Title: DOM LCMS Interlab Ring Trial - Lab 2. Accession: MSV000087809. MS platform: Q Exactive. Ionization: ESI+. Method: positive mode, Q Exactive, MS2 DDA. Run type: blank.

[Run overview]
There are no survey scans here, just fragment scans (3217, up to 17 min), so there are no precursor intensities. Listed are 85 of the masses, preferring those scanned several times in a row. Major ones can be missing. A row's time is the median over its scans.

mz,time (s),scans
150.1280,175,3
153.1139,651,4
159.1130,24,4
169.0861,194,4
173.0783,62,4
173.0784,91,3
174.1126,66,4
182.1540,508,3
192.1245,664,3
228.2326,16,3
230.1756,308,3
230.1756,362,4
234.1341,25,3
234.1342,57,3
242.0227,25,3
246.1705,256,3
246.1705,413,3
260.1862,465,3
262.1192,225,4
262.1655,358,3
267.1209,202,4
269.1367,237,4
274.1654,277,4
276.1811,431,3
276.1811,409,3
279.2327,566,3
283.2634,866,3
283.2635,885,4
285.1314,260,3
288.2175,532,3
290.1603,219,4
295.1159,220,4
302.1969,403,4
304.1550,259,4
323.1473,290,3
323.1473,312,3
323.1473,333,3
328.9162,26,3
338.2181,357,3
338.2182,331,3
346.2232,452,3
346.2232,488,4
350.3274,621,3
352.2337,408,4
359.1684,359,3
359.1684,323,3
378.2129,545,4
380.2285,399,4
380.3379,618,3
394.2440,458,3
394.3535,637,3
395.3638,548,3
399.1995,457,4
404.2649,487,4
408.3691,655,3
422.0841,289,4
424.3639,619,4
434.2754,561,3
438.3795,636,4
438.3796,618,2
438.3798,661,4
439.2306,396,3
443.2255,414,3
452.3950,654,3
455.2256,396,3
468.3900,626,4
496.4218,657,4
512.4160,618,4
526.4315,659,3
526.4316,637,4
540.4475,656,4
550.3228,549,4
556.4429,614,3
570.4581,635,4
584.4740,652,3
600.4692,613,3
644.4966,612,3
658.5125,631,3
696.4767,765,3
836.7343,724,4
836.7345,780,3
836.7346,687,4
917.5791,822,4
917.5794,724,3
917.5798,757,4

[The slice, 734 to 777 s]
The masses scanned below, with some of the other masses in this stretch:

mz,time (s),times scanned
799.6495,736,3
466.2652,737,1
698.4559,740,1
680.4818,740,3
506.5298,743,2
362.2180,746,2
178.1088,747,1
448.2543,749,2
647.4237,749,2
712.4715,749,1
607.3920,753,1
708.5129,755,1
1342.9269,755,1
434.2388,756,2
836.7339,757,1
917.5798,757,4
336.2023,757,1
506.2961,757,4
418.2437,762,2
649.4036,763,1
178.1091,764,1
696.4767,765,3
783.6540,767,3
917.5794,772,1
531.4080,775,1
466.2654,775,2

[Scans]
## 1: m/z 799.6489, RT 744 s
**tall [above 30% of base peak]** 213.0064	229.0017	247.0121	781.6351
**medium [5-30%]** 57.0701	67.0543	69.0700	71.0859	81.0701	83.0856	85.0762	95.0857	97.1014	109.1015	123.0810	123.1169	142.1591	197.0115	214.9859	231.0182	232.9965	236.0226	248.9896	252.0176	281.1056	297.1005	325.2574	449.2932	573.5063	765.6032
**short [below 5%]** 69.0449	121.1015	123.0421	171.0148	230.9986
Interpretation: By mass alone: 142.1591 C9H20N+, 123.1169 C9H15+, 109.1015 C8H13+, 97.1014 C7H13+, 95.0857 C7H11+, 85.0762 C4H9N2+, 83.0856 C6H11+, 81.0701 C6H9+, 71.0859 C5H11+, 69.0700 C5H9+, 67.0543 C5H7+, 57.0701 C4H9+. No confident formula. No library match.

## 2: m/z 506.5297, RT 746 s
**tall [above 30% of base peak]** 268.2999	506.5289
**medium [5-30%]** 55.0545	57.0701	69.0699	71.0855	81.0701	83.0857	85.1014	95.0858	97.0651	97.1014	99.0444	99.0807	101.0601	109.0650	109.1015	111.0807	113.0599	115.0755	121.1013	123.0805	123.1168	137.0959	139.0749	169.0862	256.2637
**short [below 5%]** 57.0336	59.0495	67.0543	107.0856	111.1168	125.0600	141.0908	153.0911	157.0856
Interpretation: Tentative composition C34H68NO+. Estimated probability 0.55.
Assigned peaks:
- 55.0545 C4H7+
- 57.0336 C3H5O+
- 57.0701 C4H9+
- 59.0495 C3H7O+
- 67.0543 C5H7+
- 69.0699 C5H9+
- 71.0855 C5H11+
- 81.0701 C6H9+
- 83.0857 C6H11+
- 85.1014 C6H13+
- 95.0858 C7H11+
- 97.0651 C6H9O+
- 97.1014 C7H13+
- 99.0807 C6H11O+
- 107.0856 C8H11+
- 109.0650 C7H9O+
- 109.1015 C8H13+
- 111.0807 C7H11O+
- 111.1168 C8H15+
- 123.1168 C9H15+
- 256.2637 C16H34NO+
- 268.2999 C18H38N+
- 506.5289 C34H68NO+ (precursor)
Possible structures for C34H67NO [M+H]+ (probability):
- N-[(Z)-octadec-9-enyl]hexadecanamide, CCCCCCCCC=CCCCCCCCCNC(=O)CCCCCCCCCCCCCCC: 0.46
- something else: 0.54

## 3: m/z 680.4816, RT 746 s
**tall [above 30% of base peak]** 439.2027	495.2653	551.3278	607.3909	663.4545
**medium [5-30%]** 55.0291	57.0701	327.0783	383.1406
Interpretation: Likely Tris(2,4-di-tert-butylphenyl)phosphate, CC(C)(C)c1ccc(OP(=O)(Oc2ccc(C(C)(C)C)cc2C(C)(C)C)Oc2ccc(C(C)(C)C)cc2C(C)(C)C)c(C(C)(C)C)c1 (C42H63O4P, [M+NH4]+). Estimated probability 0.84. Class: Organic phosphoric acids and derivatives.
Assigned peaks:
- 57.0701 C4H9+ (*C(C)(C)C)
- 327.0783 C18H16O4P+
- 383.1406 C22H24O4P+
- 439.2027 C26H32O4P+
- 495.2653 C30H40O4P+
- 551.3278 C34H48O4P+
- 607.3909 C38H56O4P+ (C4H11N lost)
- 663.4545 C42H64O4P+ (NH3 lost)
Possible structures for C42H63O4P [M+NH4]+ (probability):
- Tris(2,4-di-tert-butylphenyl)phosphate, CC(C)(C)c1ccc(OP(=O)(Oc2ccc(C(C)(C)C)cc2C(C)(C)C)Oc2ccc(C(C)(C)C)cc2C(C)(C)C)c(C(C)(C)C)c1: 0.84
- something else: 0.16

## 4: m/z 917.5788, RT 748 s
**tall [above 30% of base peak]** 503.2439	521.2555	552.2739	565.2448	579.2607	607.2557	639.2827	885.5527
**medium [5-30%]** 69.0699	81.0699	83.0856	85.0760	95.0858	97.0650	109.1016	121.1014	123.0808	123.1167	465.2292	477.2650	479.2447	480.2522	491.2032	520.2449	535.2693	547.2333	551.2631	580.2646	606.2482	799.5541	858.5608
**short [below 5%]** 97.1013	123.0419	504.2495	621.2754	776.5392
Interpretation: Tentative composition C56H77N4O7+. Estimated probability 0.54.
Assigned peaks:
- 69.0699 C5H9+
- 81.0699 C6H9+
- 83.0856 C6H11+
- 85.0760 C4H9N2+
- 95.0858 C7H11+
- 97.0650 C6H9O+
- 97.1013 C7H13+
- 109.1016 C8H13+
- 123.1167 C9H15+
- 491.2032 C36H27O2+
- 520.2449 C29H34N3O6+
- 547.2333 C33H31N4O4+
- 552.2739 C35H38NO5+
- 565.2448 C33H33N4O5+
- 579.2607 C34H35N4O5+
- 606.2482 C37H36NO7+
- 607.2557 C35H35N4O6+
- 639.2827 C36H39N4O7+
- 885.5527 C55H73N4O6+ (CH4O lost)
Possible structures for C56H76N4O7 [M+H]+ (probability):
- C=Cc1c(C)c2cc3nc(c4c5nc(cc6[nH]c(cc1[nH]2)c(C)c6CC)C(C)=C5C(=O)OC4(OC)C(=O)OC)C(CCC(=O)OCC=C(C)CCCC(C)CCCC(C)CCCC(C)C)C3C: 0.19
- C=Cc1c2[nH]c(c1C)C=C1N=C(C(=C(O)C(=O)OC)C3=NC(=CC4=NC(=C2)C(C)=C4CC)C(C)=C3C(=O)OC)C(CCC(=O)OCC=C(C)CCCC(C)CCCC(C)CCCC(C)C)C1C: 0.04
- something else: 0.77

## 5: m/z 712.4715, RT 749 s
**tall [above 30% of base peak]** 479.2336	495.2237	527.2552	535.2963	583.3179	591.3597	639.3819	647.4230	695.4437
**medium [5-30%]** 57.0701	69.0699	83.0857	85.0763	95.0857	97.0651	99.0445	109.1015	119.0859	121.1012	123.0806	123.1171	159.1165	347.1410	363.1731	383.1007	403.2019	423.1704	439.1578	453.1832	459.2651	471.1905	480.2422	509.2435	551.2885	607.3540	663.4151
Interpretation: Neutral losses: NH3 to 695.4437. By mass alone: 159.1165 C12H15+, 123.1171 C9H15+, 119.0859 C9H11+, 109.1015 C8H13+, 99.0445 C5H7O2+, 97.0651 C6H9O+, 95.0857 C7H11+, 85.0763 C4H9N2+, 83.0857 C6H11+, 69.0699 C5H9+, 57.0701 C4H9+. No confident formula. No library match.

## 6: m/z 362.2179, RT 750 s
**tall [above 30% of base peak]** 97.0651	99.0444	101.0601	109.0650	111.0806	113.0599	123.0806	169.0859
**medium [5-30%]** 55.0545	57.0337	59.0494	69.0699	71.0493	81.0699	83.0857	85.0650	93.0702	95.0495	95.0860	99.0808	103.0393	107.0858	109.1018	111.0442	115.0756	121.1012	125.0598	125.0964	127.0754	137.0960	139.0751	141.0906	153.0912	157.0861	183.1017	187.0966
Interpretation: Ion C17H32NO7+, likely [M+NH4]+ of C17H28O7; structure open. Estimated probability 0.86.
Assigned peaks:
- 55.0545 C4H7+
- 57.0337 C3H5O+
- 59.0494 C3H7O+
- 69.0699 C5H9+
- 71.0493 C4H7O+
- 81.0699 C6H9+
- 83.0857 C6H11+
- 85.0650 C5H9O+
- 93.0702 C7H9+
- 95.0495 C6H7O+
- 95.0860 C7H11+
- 97.0651 C6H9O+
- 99.0444 C5H7O2+
- 99.0808 C6H11O+
- 101.0601 C5H9O2+
- 103.0393 C4H7O3+
- 107.0858 C8H11+
- 109.0650 C7H9O+
- 109.1018 C8H13+
- 111.0442 C6H7O2+
- 111.0806 C7H11O+
- 113.0599 C6H9O2+
- 115.0756 C6H11O2+
- 125.0598 C7H9O2+
- 125.0964 C8H13O+
- 127.0754 C7H11O2+
- 139.0751 C8H11O2+
- 141.0906 C8H13O2+
- 153.0912 C9H13O2+
- 157.0861 C8H13O3+
- 169.0859 C9H13O3+
- 183.1017 C10H15O3+
- 187.0966 C9H15O4+

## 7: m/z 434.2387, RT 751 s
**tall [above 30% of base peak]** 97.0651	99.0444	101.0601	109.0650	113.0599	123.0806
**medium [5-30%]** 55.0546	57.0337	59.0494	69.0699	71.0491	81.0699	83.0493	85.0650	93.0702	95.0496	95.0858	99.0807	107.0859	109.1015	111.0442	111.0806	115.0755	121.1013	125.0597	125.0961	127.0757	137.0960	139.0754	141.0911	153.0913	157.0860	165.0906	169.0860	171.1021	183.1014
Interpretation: Tentative composition C20H36NO9+. Estimated probability 0.62.
Assigned peaks:
- 55.0546 C4H7+
- 57.0337 C3H5O+
- 59.0494 C3H7O+
- 69.0699 C5H9+
- 71.0491 C4H7O+
- 81.0699 C6H9+
- 83.0493 C5H7O+
- 85.0650 C5H9O+
- 93.0702 C7H9+
- 95.0496 C6H7O+
- 95.0858 C7H11+
- 97.0651 C6H9O+
- 99.0444 C5H7O2+
- 99.0807 C6H11O+
- 101.0601 C5H9O2+
- 107.0859 C8H11+
- 109.0650 C7H9O+
- 109.1015 C8H13+
- 111.0442 C6H7O2+
- 111.0806 C7H11O+
- 113.0599 C6H9O2+
- 115.0755 C6H11O2+
- 125.0597 C7H9O2+
- 125.0961 C8H13O+
- 127.0757 C7H11O2+
- 139.0754 C8H11O2+
- 141.0911 C8H13O2+
- 153.0913 C9H13O2+
- 157.0860 C8H13O3+
- 165.0906 C10H13O2+
- 169.0860 C9H13O3+
- 171.1021 C9H15O3+
- 183.1014 C10H15O3+

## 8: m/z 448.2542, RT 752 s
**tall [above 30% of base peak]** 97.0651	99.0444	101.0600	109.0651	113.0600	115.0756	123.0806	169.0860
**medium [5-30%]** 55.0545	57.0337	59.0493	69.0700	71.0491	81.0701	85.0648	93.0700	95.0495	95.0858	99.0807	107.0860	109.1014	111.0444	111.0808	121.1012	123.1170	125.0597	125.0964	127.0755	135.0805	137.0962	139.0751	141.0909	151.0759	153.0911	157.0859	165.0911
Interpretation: Tentative composition C21H38NO9+. This ion alone may not settle the call. Estimated probability 0.70.
Assigned peaks:
- 55.0545 C4H7+
- 57.0337 C3H5O+
- 59.0493 C3H7O+
- 69.0700 C5H9+
- 71.0491 C4H7O+
- 81.0701 C6H9+
- 85.0648 C5H9O+
- 93.0700 C7H9+
- 95.0495 C6H7O+
- 95.0858 C7H11+
- 97.0651 C6H9O+
- 99.0444 C5H7O2+
- 99.0807 C6H11O+
- 101.0600 C5H9O2+
- 107.0860 C8H11+
- 109.0651 C7H9O+
- 109.1014 C8H13+
- 111.0444 C6H7O2+
- 111.0808 C7H11O+
- 113.0600 C6H9O2+
- 115.0756 C6H11O2+
- 123.1170 C9H15+
- 125.0597 C7H9O2+
- 125.0964 C8H13O+
- 127.0755 C7H11O2+
- 135.0805 C9H11O+
- 139.0751 C8H11O2+
- 141.0909 C8H13O2+
- 151.0759 C9H11O2+
- 153.0911 C9H13O2+
- 157.0859 C8H13O3+
- 165.0911 C10H13O2+
- 169.0860 C9H13O3+

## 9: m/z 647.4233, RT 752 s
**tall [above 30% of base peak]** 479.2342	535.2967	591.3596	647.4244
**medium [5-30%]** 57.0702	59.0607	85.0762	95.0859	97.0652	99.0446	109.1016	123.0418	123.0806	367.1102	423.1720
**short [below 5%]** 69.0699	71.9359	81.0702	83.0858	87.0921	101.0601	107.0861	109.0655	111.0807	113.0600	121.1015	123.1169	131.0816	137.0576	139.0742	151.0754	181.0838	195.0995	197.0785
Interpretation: Neutral losses: C4H8 to 591.3596. By mass alone: 131.0816 C5H11N2O2+, 123.1169 C9H15+, 113.0600 C6H9O2+, 111.0807 C7H11O+, 109.1016 C8H13+, 101.0601 C5H9O2+, 99.0446 C5H7O2+, 97.0652 C6H9O+, 95.0859 C7H11+, 87.0921 C4H11N2+, 85.0762 C4H9N2+, 83.0858 C6H11+, 81.0702 C6H9+, 69.0699 C5H9+, 59.0607 C2H7N2+, 57.0702 C4H9+. No confident formula. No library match.

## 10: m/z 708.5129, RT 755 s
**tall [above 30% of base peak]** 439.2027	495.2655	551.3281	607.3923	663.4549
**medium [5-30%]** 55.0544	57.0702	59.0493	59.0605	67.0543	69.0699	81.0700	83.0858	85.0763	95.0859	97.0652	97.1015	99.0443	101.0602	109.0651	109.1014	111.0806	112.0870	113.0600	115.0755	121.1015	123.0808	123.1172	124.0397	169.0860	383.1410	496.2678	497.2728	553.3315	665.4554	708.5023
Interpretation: Neutral losses: C2H7N to 663.4549. By mass alone: 124.0397 C6H6NO2+, 123.1172 C9H15+, 115.0755 C6H11O2+, 113.0600 C6H9O2+, 112.0870 C5H10N3+, 111.0806 C7H11O+, 109.1014 C8H13+, 109.0651 C7H9O+, 101.0602 C5H9O2+, 99.0443 C5H7O2+, 97.1015 C7H13+, 97.0652 C6H9O+, 95.0859 C7H11+, 85.0763 C4H9N2+, 83.0858 C6H11+, 81.0700 C6H9+, 69.0699 C5H9+, 67.0543 C5H7+, 59.0605 C2H7N2+, 59.0493 C3H7O+, 57.0702 C4H9+, 55.0544 C4H7+. No confident formula. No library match.

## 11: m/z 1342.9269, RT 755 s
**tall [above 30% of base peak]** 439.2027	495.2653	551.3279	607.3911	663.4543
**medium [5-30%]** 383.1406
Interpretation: The ion is C84H130NO8P2+. This ion alone may not settle the call. Some main peaks are unassigned, so the spectrum may be mixed.

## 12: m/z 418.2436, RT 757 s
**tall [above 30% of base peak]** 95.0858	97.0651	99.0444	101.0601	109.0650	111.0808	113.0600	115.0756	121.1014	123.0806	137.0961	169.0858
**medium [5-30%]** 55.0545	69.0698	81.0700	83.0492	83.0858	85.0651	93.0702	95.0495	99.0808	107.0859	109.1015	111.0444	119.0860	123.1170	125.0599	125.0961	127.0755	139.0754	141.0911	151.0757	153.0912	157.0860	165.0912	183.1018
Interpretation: Tentative composition C20H36NO8+. Estimated probability 0.80.
Assigned peaks:
- 55.0545 C4H7+
- 69.0698 C5H9+
- 81.0700 C6H9+
- 83.0492 C5H7O+
- 83.0858 C6H11+
- 85.0651 C5H9O+
- 93.0702 C7H9+
- 95.0495 C6H7O+
- 95.0858 C7H11+
- 97.0651 C6H9O+
- 99.0444 C5H7O2+
- 99.0808 C6H11O+
- 101.0601 C5H9O2+
- 107.0859 C8H11+
- 109.0650 C7H9O+
- 109.1015 C8H13+
- 111.0444 C6H7O2+
- 111.0808 C7H11O+
- 113.0600 C6H9O2+
- 115.0756 C6H11O2+
- 119.0860 C9H11+
- 123.1170 C9H15+
- 125.0599 C7H9O2+
- 125.0961 C8H13O+
- 127.0755 C7H11O2+
- 139.0754 C8H11O2+
- 141.0911 C8H13O2+
- 151.0757 C9H11O2+
- 153.0912 C9H13O2+
- 157.0860 C8H13O3+
- 165.0912 C10H13O2+
- 169.0858 C9H13O3+
- 183.1018 C10H15O3+

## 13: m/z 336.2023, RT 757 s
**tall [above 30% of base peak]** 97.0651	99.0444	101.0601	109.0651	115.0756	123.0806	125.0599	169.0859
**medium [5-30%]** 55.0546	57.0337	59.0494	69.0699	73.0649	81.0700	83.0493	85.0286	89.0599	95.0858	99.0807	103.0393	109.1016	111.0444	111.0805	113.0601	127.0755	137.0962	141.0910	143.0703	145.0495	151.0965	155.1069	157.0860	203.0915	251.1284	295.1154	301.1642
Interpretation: Ion C15H30NO7+, likely [M+NH4]+ of C15H26O7; structure open. Estimated probability 0.89.
Assigned peaks:
- 55.0546 C4H7+
- 57.0337 C3H5O+
- 59.0494 C3H7O+
- 69.0699 C5H9+
- 73.0649 C4H9O+
- 81.0700 C6H9+
- 83.0493 C5H7O+
- 85.0286 C4H5O2+
- 89.0599 C4H9O2+
- 95.0858 C7H11+
- 97.0651 C6H9O+
- 99.0444 C5H7O2+
- 99.0807 C6H11O+
- 101.0601 C5H9O2+
- 103.0393 C4H7O3+
- 109.0651 C7H9O+
- 109.1016 C8H13+
- 111.0444 C6H7O2+
- 111.0805 C7H11O+
- 113.0601 C6H9O2+
- 115.0756 C6H11O2+
- 125.0599 C7H9O2+
- 127.0755 C7H11O2+
- 141.0910 C8H13O2+
- 143.0703 C7H11O3+
- 145.0495 C6H9O4+
- 151.0965 C6H15O4+
- 155.1069 C9H15O2+
- 157.0860 C8H13O3+
- 169.0859 C9H13O3+
- 203.0915 C9H15O5+
- 251.1284 C14H19O4+
- 301.1642 C15H25O6+ (H2O + NH3 lost)

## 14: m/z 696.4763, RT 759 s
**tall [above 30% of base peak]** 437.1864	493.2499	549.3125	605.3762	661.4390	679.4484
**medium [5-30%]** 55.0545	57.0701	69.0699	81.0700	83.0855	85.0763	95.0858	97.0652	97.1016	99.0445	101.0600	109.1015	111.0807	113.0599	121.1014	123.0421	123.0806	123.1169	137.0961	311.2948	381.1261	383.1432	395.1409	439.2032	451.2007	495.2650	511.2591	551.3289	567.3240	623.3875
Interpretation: Neutral losses: NH3 to 679.4484, H2O + NH3 to 661.4390. By mass alone: 123.1169 C9H15+, 113.0599 C6H9O2+, 111.0807 C7H11O+, 109.1015 C8H13+, 101.0600 C5H9O2+, 99.0445 C5H7O2+, 97.1016 C7H13+, 97.0652 C6H9O+, 95.0858 C7H11+, 85.0763 C4H9N2+, 83.0855 C6H11+, 81.0700 C6H9+, 69.0699 C5H9+, 57.0701 C4H9+, 55.0545 C4H7+. No confident formula. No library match.

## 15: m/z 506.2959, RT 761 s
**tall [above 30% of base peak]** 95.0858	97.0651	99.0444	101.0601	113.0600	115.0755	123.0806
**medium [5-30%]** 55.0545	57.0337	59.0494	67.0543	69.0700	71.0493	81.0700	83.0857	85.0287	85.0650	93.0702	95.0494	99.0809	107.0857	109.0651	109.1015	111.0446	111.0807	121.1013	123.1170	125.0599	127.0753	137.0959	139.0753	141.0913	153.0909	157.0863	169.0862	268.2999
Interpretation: Formula candidates: C24H44NO10+, score 0.72. Top candidate: [M+NH4]+ of C24H40O10. If C24H44NO10+: fragments: 268.2999 C18H38N+, 169.0862 C9H13O3+, 157.0863 C8H13O3+, 153.0909 C9H13O2+, 141.0913 C8H13O2+, 139.0753 C8H11O2+, 127.0753 C7H11O2+, 125.0599 C7H9O2+, 123.1170 C9H15+, 115.0755 C6H11O2+, 113.0600 C6H9O2+, 111.0807 C7H11O+, 111.0446 C6H7O2+, 109.1015 C8H13+, 109.0651 C7H9O+, 107.0857 C8H11+, 101.0601 C5H9O2+, 99.0809 C6H11O+, 99.0444 C5H7O2+, 97.0651 C6H9O+, 95.0858 C7H11+, 95.0494 C6H7O+, 93.0702 C7H9+, 85.0650 C5H9O+, 85.0287 C4H5O2+, 83.0857 C6H11+, 81.0700 C6H9+, 71.0493 C4H7O+, 69.0700 C5H9+, 67.0543 C5H7+, 59.0494 C3H7O+, 57.0337 C3H5O+, 55.0545 C4H7+. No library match.

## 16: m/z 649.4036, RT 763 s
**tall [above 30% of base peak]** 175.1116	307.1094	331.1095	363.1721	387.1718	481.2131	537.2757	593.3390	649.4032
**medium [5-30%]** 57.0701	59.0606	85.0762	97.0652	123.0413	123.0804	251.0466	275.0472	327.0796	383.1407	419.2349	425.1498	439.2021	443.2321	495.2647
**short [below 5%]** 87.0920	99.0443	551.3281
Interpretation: Tentative composition C40H58O5P+. Estimated probability 0.59.
Assigned peaks:
- 57.0701 C4H9+
- 97.0652 C6H9O+
- 99.0443 C5H7O2+
- 175.1116 C12H15O+
- 251.0466 C12H12O4P+
- 275.0472 C14H12O4P+
- 307.1094 C16H20O4P+
- 331.1095 C18H20O4P+
- 363.1721 C20H28O4P+
- 383.1407 C22H24O4P+
- 387.1718 C22H28O4P+
- 419.2349 C24H36O4P+
- 439.2021 C26H32O4P+
- 481.2131 C28H34O5P+
- 495.2647 C30H40O4P+
- 537.2757 C32H42O5P+
- 551.3281 C34H48O4P+ (C6H10O lost)
- 593.3390 C36H50O5P+ (C4H8 lost)
- 649.4032 C40H58O5P+ (precursor)

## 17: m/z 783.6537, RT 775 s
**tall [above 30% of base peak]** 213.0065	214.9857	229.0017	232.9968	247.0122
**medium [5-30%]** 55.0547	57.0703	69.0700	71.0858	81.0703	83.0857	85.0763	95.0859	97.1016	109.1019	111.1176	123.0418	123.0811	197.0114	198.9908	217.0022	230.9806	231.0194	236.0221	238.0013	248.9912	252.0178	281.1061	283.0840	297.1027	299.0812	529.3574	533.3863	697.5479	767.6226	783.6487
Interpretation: By mass alone: 111.1176 C8H15+, 109.1019 C8H13+, 97.1016 C7H13+, 95.0859 C7H11+, 85.0763 C4H9N2+, 83.0857 C6H11+, 81.0703 C6H9+, 71.0858 C5H11+, 69.0700 C5H9+, 57.0703 C4H9+, 55.0547 C4H7+. No confident formula. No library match.

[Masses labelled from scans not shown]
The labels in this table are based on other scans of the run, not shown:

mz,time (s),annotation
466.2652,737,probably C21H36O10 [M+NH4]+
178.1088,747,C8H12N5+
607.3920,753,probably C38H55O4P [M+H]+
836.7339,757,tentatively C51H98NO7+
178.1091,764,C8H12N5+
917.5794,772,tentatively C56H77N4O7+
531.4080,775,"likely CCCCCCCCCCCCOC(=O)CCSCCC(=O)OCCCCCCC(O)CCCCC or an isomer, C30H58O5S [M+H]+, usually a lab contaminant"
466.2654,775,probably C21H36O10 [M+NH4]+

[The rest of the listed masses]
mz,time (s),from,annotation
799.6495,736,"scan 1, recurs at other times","unlabelled (perhaps background, or a peak's tail)"
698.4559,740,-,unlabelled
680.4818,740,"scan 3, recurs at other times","likely Tris(2,4-di-tert-butylphenyl)phosphate, C42H63O4P [M+NH4]+, usually a lab contaminant (perhaps background, or a peak's tail)"
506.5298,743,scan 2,tentatively C34H68NO+
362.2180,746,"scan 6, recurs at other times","probably C17H28O7 [M+NH4]+ (perhaps background, or a peak's tail)"
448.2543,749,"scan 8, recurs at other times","tentatively C21H38NO9+ (perhaps background, or a peak's tail)"
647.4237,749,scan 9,unlabelled
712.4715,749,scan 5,unlabelled
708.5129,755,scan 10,unlabelled
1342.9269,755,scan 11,probably C84H130NO8P2+ (the spectrum may be mixed)
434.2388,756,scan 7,tentatively C20H36NO9+
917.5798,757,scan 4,tentatively C56H77N4O7+
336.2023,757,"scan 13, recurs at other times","probably C15H26O7 [M+NH4]+ (perhaps background, or a peak's tail)"
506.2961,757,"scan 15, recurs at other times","unlabelled (perhaps background, or a peak's tail)"
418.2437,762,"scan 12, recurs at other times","tentatively C20H36NO8+ (perhaps background, or a peak's tail)"
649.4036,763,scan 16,tentatively C40H58O5P+
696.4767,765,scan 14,unlabelled
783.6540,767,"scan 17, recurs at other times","unlabelled (perhaps background, or a peak's tail)"